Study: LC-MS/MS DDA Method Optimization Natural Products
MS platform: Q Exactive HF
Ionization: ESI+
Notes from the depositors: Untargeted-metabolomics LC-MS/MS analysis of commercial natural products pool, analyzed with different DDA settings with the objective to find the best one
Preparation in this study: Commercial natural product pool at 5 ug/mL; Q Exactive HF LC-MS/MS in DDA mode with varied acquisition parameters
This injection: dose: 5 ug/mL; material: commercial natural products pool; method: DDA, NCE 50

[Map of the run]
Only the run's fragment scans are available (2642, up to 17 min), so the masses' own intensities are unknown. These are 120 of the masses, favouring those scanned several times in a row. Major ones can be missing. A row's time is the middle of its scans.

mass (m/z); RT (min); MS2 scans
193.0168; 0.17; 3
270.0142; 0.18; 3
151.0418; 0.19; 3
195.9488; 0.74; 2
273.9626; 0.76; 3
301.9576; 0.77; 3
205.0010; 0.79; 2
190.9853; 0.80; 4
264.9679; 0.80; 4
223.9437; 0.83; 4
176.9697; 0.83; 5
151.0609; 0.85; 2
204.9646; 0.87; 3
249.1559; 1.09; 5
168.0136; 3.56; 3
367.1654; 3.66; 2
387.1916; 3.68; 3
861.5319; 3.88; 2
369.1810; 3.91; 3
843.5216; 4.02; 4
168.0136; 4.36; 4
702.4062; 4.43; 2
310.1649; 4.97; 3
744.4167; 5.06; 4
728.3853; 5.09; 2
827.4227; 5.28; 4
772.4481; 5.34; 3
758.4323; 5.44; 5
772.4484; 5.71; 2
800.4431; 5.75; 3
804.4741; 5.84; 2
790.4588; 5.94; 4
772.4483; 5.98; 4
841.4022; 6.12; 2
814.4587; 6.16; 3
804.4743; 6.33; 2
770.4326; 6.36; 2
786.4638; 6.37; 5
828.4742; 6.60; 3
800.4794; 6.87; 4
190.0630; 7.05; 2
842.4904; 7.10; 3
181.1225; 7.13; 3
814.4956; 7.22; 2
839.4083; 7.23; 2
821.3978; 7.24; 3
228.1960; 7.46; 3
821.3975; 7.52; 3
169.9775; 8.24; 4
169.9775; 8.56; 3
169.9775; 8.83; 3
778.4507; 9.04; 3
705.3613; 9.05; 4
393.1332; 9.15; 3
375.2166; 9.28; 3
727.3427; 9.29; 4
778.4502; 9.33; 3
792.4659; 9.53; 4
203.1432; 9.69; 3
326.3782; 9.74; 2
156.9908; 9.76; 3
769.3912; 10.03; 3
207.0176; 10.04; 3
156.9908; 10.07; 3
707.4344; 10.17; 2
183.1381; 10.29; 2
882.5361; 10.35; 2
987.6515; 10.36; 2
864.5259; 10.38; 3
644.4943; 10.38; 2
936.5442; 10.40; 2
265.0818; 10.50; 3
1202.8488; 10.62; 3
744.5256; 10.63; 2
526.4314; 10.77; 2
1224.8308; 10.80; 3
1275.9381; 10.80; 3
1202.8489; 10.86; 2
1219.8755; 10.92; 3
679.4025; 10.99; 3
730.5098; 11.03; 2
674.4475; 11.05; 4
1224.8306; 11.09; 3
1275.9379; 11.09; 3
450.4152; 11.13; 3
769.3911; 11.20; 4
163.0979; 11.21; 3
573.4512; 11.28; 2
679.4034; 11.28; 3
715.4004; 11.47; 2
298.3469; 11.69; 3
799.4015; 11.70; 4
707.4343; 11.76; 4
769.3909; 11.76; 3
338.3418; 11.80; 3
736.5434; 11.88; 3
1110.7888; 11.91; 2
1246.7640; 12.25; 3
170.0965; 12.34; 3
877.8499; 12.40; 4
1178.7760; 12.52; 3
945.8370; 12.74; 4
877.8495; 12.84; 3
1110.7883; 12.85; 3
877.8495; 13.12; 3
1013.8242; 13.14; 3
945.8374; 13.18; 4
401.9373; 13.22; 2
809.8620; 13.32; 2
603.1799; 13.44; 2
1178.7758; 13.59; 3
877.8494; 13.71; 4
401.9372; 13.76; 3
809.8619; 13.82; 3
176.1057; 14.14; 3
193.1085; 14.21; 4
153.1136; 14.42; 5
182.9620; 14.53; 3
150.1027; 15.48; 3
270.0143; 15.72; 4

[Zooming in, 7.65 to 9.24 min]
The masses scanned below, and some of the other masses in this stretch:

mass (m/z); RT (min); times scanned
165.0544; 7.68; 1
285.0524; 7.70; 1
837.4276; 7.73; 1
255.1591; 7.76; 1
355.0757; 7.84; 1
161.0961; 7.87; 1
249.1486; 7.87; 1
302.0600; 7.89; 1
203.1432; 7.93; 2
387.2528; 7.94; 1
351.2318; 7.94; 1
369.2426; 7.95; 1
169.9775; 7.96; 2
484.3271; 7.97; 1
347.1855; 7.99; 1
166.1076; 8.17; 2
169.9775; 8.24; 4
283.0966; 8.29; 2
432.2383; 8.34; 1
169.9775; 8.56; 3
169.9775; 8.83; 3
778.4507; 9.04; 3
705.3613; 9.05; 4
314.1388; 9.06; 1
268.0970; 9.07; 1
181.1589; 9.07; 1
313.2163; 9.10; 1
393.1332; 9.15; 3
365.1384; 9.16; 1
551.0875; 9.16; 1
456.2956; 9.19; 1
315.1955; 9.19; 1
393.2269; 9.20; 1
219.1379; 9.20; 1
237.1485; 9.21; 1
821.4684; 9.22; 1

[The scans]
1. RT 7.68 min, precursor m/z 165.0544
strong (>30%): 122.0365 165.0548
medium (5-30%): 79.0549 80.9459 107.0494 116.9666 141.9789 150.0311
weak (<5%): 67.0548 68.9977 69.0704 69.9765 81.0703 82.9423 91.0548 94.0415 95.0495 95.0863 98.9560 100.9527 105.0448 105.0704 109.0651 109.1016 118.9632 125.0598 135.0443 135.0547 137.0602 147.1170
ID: Precursor loses C3H2O3 to 79.0549. Tentative formulas, best first: C9H9O3+, score 0.82. If C9H9O3+: peaks explained: 137.0602 C8H9O2+, 135.0443 C8H7O2+, 109.0651 C7H9O+, 107.0494 C7H7O+, 95.0495 C6H7O+, 91.0548 C7H7+, 81.0703 C6H9+, 79.0549 C6H7+, 68.9977 C3HO2+, 67.0548 C5H7+. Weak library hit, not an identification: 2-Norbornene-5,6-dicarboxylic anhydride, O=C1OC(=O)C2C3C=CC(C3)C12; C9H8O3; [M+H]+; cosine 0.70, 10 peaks. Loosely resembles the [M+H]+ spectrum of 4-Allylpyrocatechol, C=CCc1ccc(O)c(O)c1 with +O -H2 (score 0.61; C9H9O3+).

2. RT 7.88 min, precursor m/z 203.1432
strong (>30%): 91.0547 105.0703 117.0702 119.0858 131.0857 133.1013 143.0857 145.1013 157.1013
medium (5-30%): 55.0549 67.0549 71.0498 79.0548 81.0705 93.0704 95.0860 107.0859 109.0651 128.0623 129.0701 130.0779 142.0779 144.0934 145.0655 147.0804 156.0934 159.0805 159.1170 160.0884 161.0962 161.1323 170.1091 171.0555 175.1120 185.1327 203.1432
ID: Level 3: related to the [M+H-H2O]+ ion of 8a-methyl-3,5-dimethylidene-dodecahydronaphtho[2,3-b]furan-2-one, C=C1C(=O)OC2CC3(C)CCCC(=C)C3CC12, with -C (-12.0000 Da). That gives C14H19O+. Treat the relationship as a lead only.
Peak assignments: 55.0549 = C4H7+ | 67.0549 = C5H7+ | 79.0548 = C6H7+ | 81.0705 = C6H9+ | 91.0547 = C7H7+ | 93.0704 = C7H9+ | 95.0860 = C7H11+ | 105.0703 = C8H9+ | 107.0859 = C8H11+ | 109.0651 = C7H9O+ | 117.0702 = C9H9+ | 119.0858 = C9H11+ | 128.0623 = C10H8+• | 129.0701 = C10H9+ | 130.0779 = C10H10+• | 131.0857 = C10H11+ | 133.1013 = C10H13+ | 142.0779 = C11H10+• | 143.0857 = C11H11+ | 145.0655 = C10H9O+ | 145.1013 = C11H13+ | 147.0804 = C10H11O+ | 156.0934 = C12H12+• | 157.1013 = C12H13+ | 159.0805 = C11H11O+ | 159.1170 = C12H15+ | 161.0962 = C11H13O+ | 161.1323 = C12H17+ | 170.1091 = C13H14+• | 175.1120 = C12H15O+ | 185.1327 = C14H17+ | 203.1432 = precursor

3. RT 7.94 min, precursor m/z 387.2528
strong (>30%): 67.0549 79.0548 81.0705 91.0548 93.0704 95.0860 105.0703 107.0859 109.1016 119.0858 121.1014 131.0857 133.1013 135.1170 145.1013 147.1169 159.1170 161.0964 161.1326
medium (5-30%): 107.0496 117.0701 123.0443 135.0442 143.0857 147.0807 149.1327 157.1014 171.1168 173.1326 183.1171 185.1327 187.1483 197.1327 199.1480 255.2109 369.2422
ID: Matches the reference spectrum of Bufalin. Formula C24H34O4, ion [M+H]+, structure CC12CCC(O)CC1CCC1C2CCC2(C)C(c3ccc(=O)oc3)CCC12O. Class: Lipids and lipid-like molecules > Steroids and steroid derivatives.
Peak assignments: 67.0549 = C5H7+ | 79.0548 = C6H7+ | 81.0705 = C6H9+ | 91.0548 = C7H7+ | 93.0704 = C7H9+ | 95.0860 = C7H11+ | 105.0703 = C8H9+ | 107.0496 = C7H7O+ | 107.0859 = C8H11+ | 109.1016 = C8H13+ | 117.0701 = C9H9+ | 119.0858 = C9H11+ | 121.1014 = C9H13+ | 123.0443 = C7H7O2+ | 131.0857 = C10H11+ | 133.1013 = C10H13+ | 135.0442 = C8H7O2+ | 135.1170 = C10H15+ | 143.0857 = C11H11+ | 145.1013 = C11H13+ | 147.0807 = C10H11O+ | 147.1169 = C11H15+ | 149.1327 = C11H17+ | 157.1014 = C12H13+ | 159.1170 = C12H15+ | 161.0964 = C11H13O+ | 161.1326 = C12H17+ | 171.1168 = C13H15+ | 173.1326 = C13H17+ | 183.1171 = C14H15+ | 185.1327 = C14H17+ | 187.1483 = C14H19+ | 197.1327 = C15H17+ | 199.1480 = C15H19+ | 255.2109 = C19H27+ | 369.2422 = C24H33O3+

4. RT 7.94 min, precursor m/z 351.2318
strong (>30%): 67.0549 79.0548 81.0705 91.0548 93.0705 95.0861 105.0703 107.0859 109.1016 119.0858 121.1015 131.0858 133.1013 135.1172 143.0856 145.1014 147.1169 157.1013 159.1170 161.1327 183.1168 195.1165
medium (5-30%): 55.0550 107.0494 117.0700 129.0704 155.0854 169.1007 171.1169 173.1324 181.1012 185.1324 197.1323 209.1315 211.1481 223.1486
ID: Comes out with scan 3, and the two masses fit one molecule, C24H34O4, as [M+H]+ there and [M+H-2H2O]+ here. The ion is then C24H31O2+.
Peak assignments: 55.0550 = C4H7+ | 67.0549 = C5H7+ | 79.0548 = C6H7+ | 81.0705 = C6H9+ | 91.0548 = C7H7+ | 93.0705 = C7H9+ | 95.0861 = C7H11+ | 105.0703 = C8H9+ | 107.0494 = C7H7O+ | 107.0859 = C8H11+ | 109.1016 = C8H13+ | 117.0700 = C9H9+ | 119.0858 = C9H11+ | 121.1015 = C9H13+ | 129.0704 = C10H9+ | 131.0858 = C10H11+ | 133.1013 = C10H13+ | 135.1172 = C10H15+ | 143.0856 = C11H11+ | 145.1014 = C11H13+ | 147.1169 = C11H15+ | 155.0854 = C12H11+ | 157.1013 = C12H13+ | 159.1170 = C12H15+ | 161.1327 = C12H17+ | 169.1007 = C13H13+ | 171.1169 = C13H15+ | 173.1324 = C13H17+ | 181.1012 = C14H13+ | 183.1168 = C14H15+ | 185.1324 = C14H17+ | 195.1165 = C15H15+ | 197.1323 = C15H17+ | 211.1481 = C16H19+ | 223.1486 = C17H19+
Chance of each structure: 0.07 Bufalin, CC12CCC(O)CC1CCC1C2CCC2(C)C(c3ccc(=O)oc3)CCC12O as [M+H-2H2O]+ | 0.04 CC1=CC2=CCC3C(C(O)CC4(C)C3C3CC3C43CCC(=O)O3)C2(C)CC1 as [M+H-H2O]+ | 0.89 something else

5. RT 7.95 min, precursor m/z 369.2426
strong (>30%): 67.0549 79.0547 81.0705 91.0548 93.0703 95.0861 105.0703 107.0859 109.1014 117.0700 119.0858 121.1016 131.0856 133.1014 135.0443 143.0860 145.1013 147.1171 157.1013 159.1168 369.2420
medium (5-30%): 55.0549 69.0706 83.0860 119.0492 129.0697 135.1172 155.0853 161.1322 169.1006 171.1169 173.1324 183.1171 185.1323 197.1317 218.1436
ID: Appears at about the same time as scan 3, and the two masses fit one molecule, C24H34O4, as [M+H]+ there and [M+H-H2O]+ here. That would make the ion C24H33O3+.
Peak assignments: 55.0549 = C4H7+ | 67.0549 = C5H7+ | 69.0706 = C5H9+ | 79.0547 = C6H7+ | 81.0705 = C6H9+ | 83.0860 = C6H11+ | 91.0548 = C7H7+ | 93.0703 = C7H9+ | 95.0861 = C7H11+ | 105.0703 = C8H9+ | 107.0859 = C8H11+ | 109.1014 = C8H13+ | 117.0700 = C9H9+ | 119.0492 = C8H7O+ | 119.0858 = C9H11+ | 121.1016 = C9H13+ | 129.0697 = C10H9+ | 131.0856 = C10H11+ | 133.1014 = C10H13+ | 135.0443 = C8H7O2+ | 135.1172 = C10H15+ | 143.0860 = C11H11+ | 145.1013 = C11H13+ | 147.1171 = C11H15+ | 155.0853 = C12H11+ | 157.1013 = C12H13+ | 159.1168 = C12H15+ | 161.1322 = C12H17+ | 169.1006 = C13H13+ | 171.1169 = C13H15+ | 173.1324 = C13H17+ | 183.1171 = C14H15+ | 185.1323 = C14H17+ | 369.2420 = precursor

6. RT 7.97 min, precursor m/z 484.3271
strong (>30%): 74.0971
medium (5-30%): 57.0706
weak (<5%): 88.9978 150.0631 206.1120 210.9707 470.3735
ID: Low-mass fragments fit 74.0971 C4H12N+. Tentative formulas, best first: C26H46NO7+, score 0.25. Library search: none.

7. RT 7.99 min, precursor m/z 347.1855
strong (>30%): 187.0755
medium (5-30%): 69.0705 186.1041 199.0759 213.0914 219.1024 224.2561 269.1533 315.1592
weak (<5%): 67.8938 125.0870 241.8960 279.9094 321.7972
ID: Ion formula C20H27O5+; adduct and structure open. (p = 1.00).
Peak assignments: 69.0705 = C5H9+ | 186.1041 = C13H14O+• | 187.0755 = C12H11O2+ | 199.0759 = C13H11O2+ | 213.0914 = C14H13O2+ | 219.1024 = C13H15O3+ | 269.1533 = C18H21O2+ | 315.1592 = C19H23O4+

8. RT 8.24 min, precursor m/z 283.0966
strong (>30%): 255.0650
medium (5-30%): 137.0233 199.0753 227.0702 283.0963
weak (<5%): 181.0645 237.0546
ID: Likely formula C17H14O4 ([M+H]+, ion C17H15O4+). (p = 0.98).
Peak assignments: 137.0233 = C7H5O3+ | 199.0753 = C13H11O2+ | 227.0702 = C14H11O3+ | 237.0546 = C15H9O3+ | 255.0650 = C15H11O4+ | 283.0963 = precursor
Chance of each structure for C17H14O4 [M+H]+: 0.34 7-ethoxy-3-(4-hydroxyphenyl)chromen-4-one, CCOc1ccc2c(=O)c(-c3ccc(O)cc3)coc2c1 | 0.09 CCOc1ccc(C=C2Oc3cc(O)ccc3C2=O)cc1 | 0.05 3-(4-ethoxyphenyl)-7-hydroxychromen-4-one, CCOc1ccc(-c2coc3cc(O)ccc3c2=O)cc1 | 0.52 something else

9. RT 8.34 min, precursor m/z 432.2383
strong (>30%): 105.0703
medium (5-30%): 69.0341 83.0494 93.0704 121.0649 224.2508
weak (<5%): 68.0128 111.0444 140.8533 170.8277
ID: Best ion formula, uncertain: C24H34NO6+. (p = 0.85).
Peak assignments: 68.0128 = C3H2NO+ | 69.0341 = C4H5O+ | 83.0494 = C5H7O+ | 93.0704 = C7H9+ | 105.0703 = C8H9+ | 121.0649 = C8H9O+

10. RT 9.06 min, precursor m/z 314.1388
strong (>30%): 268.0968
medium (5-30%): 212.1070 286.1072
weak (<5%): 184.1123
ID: C18H19NO4, seen as [M+H]+; assigned to Coumarin 314, CCOC(=O)c1cc2cc3c4c(c2oc1=O)CCCN4CCC3. (p = 0.90). Likely class: Coumarins and derivatives.
Peak assignments: 184.1123 = C13H14N+ | 212.1070 = C14H14NO+ | 268.0968 = C16H14NO3+ | 286.1072 = C16H16NO4+
Chance of each structure for C18H19NO4 [M+H]+: 0.90 Coumarin 314, CCOC(=O)c1cc2cc3c4c(c2oc1=O)CCCN4CCC3 | 0.10 something else

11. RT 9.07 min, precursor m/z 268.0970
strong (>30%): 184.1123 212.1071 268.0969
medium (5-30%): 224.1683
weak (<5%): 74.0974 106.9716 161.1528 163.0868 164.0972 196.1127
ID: Best ion formula, uncertain: C16H14NO3+. (p = 0.83). Likely class: Coumarins and derivatives. Possibly formed in the source.
Peak assignments: 184.1123 = C13H14N+ | 196.1127 = C14H14N+ | 212.1071 = C14H14NO+ | 268.0969 = precursor

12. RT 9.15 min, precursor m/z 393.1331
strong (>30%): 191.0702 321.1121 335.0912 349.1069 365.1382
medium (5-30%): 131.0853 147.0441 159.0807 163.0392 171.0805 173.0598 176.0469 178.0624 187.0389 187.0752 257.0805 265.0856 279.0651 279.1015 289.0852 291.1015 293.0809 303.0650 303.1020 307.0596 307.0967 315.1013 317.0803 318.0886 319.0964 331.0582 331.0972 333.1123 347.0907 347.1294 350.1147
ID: Ion formula C23H21O6+; adduct and structure open. (p = 1.00). Likely class: Isoflavonoids.
Peak assignments: 131.0853 = C10H11+ | 147.0441 = C9H7O2+ | 159.0807 = C11H11O+ | 163.0392 = C9H7O3+ | 171.0805 = C12H11O+ | 173.0598 = C11H9O2+ | 176.0469 = C10H8O3+• | 178.0624 = C10H10O3+• | 187.0389 = C11H7O3+ | 187.0752 = C12H11O2+ | 191.0702 = C11H11O3+ | 257.0805 = C15H13O4+ | 265.0856 = C17H13O3+ | 279.0651 = C17H11O4+ | 279.1015 = C18H15O3+ | 291.1015 = C19H15O3+ | 293.0809 = C18H13O4+ | 303.0650 = C19H11O4+ | 303.1020 = C20H15O3+ | 307.0967 = C19H15O4+ | 315.1013 = C21H15O3+ | 318.0886 = C20H14O4+• | 319.0964 = C20H15O4+ | 321.1121 = C20H17O4+ | 331.0972 = C21H15O4+ | 333.1123 = C21H17O4+ | 335.0912 = C20H15O5+ | 347.1294 = C22H19O4+ | 349.1069 = C21H17O5+ | 350.1147 = C21H18O5+• | 365.1382 = C22H21O5+

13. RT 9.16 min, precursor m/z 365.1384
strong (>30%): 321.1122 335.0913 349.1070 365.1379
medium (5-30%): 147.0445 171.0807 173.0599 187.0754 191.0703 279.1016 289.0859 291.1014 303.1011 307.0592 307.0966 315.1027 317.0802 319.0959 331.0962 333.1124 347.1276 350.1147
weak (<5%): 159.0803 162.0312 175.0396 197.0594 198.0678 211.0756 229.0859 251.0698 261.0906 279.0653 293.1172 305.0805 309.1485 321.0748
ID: Ion formula C22H21O5+; adduct and structure open. (p = 1.00).
Peak assignments: 147.0445 = C9H7O2+ | 159.0803 = C11H11O+ | 171.0807 = C12H11O+ | 173.0599 = C11H9O2+ | 187.0754 = C12H11O2+ | 191.0703 = C11H11O3+ | 211.0756 = C14H11O2+ | 279.0653 = C17H11O4+ | 279.1016 = C18H15O3+ | 289.0859 = C19H13O3+ | 291.1014 = C19H15O3+ | 293.1172 = C19H17O3+ | 307.0966 = C19H15O4+ | 315.1027 = C21H15O3+ | 321.1122 = C20H17O4+ | 331.0962 = C21H15O4+ | 333.1124 = C21H17O4+ | 335.0913 = C20H15O5+ | 347.1276 = C22H19O4+ | 349.1070 = C21H17O5+ | 350.1147 = C21H18O5+• | 365.1379 = precursor

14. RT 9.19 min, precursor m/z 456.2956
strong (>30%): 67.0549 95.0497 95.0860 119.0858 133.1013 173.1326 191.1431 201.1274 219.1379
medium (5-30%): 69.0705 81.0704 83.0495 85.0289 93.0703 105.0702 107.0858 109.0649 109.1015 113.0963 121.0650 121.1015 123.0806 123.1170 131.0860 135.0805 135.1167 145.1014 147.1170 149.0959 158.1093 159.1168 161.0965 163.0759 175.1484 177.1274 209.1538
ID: Ion formula C24H42NO7+; adduct and structure open. (p = 1.00). Likely class: Prenol lipids.
Peak assignments: 67.0549 = C5H7+ | 69.0705 = C5H9+ | 81.0704 = C6H9+ | 83.0495 = C5H7O+ | 85.0289 = C4H5O2+ | 93.0703 = C7H9+ | 95.0497 = C6H7O+ | 95.0860 = C7H11+ | 105.0702 = C8H9+ | 107.0858 = C8H11+ | 109.0649 = C7H9O+ | 109.1015 = C8H13+ | 113.0963 = C7H13O+ | 119.0858 = C9H11+ | 121.0650 = C8H9O+ | 121.1015 = C9H13+ | 123.0806 = C8H11O+ | 123.1170 = C9H15+ | 131.0860 = C10H11+ | 133.1013 = C10H13+ | 135.0805 = C9H11O+ | 135.1167 = C10H15+ | 145.1014 = C11H13+ | 147.1170 = C11H15+ | 149.0959 = C10H13O+ | 159.1168 = C12H15+ | 161.0965 = C11H13O+ | 163.0759 = C10H11O2+ | 173.1326 = C13H17+ | 175.1484 = C13H19+ | 177.1274 = C12H17O+ | 191.1431 = C13H19O+ | 201.1274 = C14H17O+ | 209.1538 = C13H21O2+ | 219.1379 = C14H19O2+

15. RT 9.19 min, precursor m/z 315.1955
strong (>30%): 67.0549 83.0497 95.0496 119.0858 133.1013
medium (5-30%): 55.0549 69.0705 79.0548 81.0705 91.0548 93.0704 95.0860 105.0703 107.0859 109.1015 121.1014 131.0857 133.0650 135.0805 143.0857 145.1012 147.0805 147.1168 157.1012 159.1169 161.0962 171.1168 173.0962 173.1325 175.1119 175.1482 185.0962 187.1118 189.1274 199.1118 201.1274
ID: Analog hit: Stenbolone acetate | CC(=O)OC1CCC2C3CCC4CC(=O)C(C)=CC4(C)C3CCC12C | [M+H]+ | delta -30.0470 | -C2H6. Likely C20H26O3, observed as [M+H]+. The scaffold is a hypothesis.
Peak assignments: 55.0549 = C4H7+ | 67.0549 = C5H7+ | 69.0705 = C5H9+ | 79.0548 = C6H7+ | 81.0705 = C6H9+ | 83.0497 = C5H7O+ | 91.0548 = C7H7+ | 93.0704 = C7H9+ | 95.0496 = C6H7O+ | 95.0860 = C7H11+ | 105.0703 = C8H9+ | 107.0859 = C8H11+ | 109.1015 = C8H13+ | 119.0858 = C9H11+ | 121.1014 = C9H13+ | 131.0857 = C10H11+ | 133.1013 = C10H13+ | 135.0805 = C9H11O+ | 143.0857 = C11H11+ | 145.1012 = C11H13+ | 147.1168 = C11H15+ | 157.1012 = C12H13+ | 159.1169 = C12H15+ | 171.1168 = C13H15+ | 173.1325 = C13H17+ | 175.1119 = C12H15O+

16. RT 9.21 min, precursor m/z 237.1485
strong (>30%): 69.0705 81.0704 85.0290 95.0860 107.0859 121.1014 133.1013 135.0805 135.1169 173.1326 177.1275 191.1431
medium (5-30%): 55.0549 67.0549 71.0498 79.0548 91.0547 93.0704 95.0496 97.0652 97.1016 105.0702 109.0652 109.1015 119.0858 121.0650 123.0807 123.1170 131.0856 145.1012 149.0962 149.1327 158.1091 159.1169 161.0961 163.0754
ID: Ion formula C14H21O3+; adduct and structure open. (p = 1.00).
Peak assignments: 55.0549 = C4H7+ | 67.0549 = C5H7+ | 69.0705 = C5H9+ | 71.0498 = C4H7O+ | 79.0548 = C6H7+ | 81.0704 = C6H9+ | 85.0290 = C4H5O2+ | 91.0547 = C7H7+ | 93.0704 = C7H9+ | 95.0496 = C6H7O+ | 95.0860 = C7H11+ | 97.0652 = C6H9O+ | 97.1016 = C7H13+ | 105.0702 = C8H9+ | 107.0859 = C8H11+ | 109.0652 = C7H9O+ | 109.1015 = C8H13+ | 119.0858 = C9H11+ | 121.0650 = C8H9O+ | 121.1014 = C9H13+ | 123.0807 = C8H11O+ | 123.1170 = C9H15+ | 131.0856 = C10H11+ | 133.1013 = C10H13+ | 135.0805 = C9H11O+ | 135.1169 = C10H15+ | 145.1012 = C11H13+ | 149.0962 = C10H13O+ | 149.1327 = C11H17+ | 158.1091 = C12H14+• | 159.1169 = C12H15+ | 161.0961 = C11H13O+ | 163.0754 = C10H11O2+ | 173.1326 = C13H17+ | 177.1275 = C12H17O+ | 191.1431 = C13H19O+

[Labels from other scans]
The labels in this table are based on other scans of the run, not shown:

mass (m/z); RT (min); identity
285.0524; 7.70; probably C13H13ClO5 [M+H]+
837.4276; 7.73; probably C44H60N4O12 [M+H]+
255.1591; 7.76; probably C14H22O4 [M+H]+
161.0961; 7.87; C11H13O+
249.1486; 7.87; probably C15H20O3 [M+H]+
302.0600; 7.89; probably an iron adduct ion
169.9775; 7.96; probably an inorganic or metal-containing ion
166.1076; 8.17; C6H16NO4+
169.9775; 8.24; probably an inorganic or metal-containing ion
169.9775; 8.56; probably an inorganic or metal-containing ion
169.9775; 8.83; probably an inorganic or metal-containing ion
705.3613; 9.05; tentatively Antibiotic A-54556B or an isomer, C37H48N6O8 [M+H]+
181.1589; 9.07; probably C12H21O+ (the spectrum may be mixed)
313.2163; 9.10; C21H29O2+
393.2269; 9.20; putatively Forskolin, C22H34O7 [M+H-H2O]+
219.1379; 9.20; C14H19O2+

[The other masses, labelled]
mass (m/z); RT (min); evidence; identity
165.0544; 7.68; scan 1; unlabelled
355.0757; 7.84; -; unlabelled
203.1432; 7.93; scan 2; C14H19O+
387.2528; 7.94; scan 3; putatively Bufalin, C24H34O4 [M+H]+
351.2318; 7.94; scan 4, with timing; probably [M+H-2H2O]+ of the molecule that gives 387.2528 (putatively Bufalin)
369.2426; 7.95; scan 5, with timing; probably [M+H-H2O]+ of the molecule that gives 387.2528 (putatively Bufalin)
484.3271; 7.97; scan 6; unlabelled
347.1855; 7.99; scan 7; C20H27O5+
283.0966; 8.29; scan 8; probably C17H14O4 [M+H]+
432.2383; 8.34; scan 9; tentatively C24H34NO6+
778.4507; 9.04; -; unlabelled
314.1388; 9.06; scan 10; Coumarin 314, C18H19NO4 [M+H]+, usually a lab contaminant
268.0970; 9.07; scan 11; tentatively C16H14NO3+
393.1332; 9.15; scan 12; C23H21O6+
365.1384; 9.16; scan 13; C22H21O5+
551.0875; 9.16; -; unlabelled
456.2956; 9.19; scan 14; C24H42NO7+
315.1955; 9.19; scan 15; probably C20H26O3 [M+H]+
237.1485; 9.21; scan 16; C14H21O3+
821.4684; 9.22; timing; probably [2M+H]+ of the molecule that gives 393.2269 (putatively Forskolin)

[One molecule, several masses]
- At 7.94 min, 3 masses probably come from one molecule, putatively Bufalin (C24H34O4): 387.2528 [M+H]+, 369.2426 [M+H-H2O]+ and 351.2318 [M+H-2H2O]+.
- At 9.20 min, 2 masses probably come from one molecule, putatively Forskolin (C22H34O7): 393.2269 [M+H-H2O]+ and 821.4684 [2M+H]+.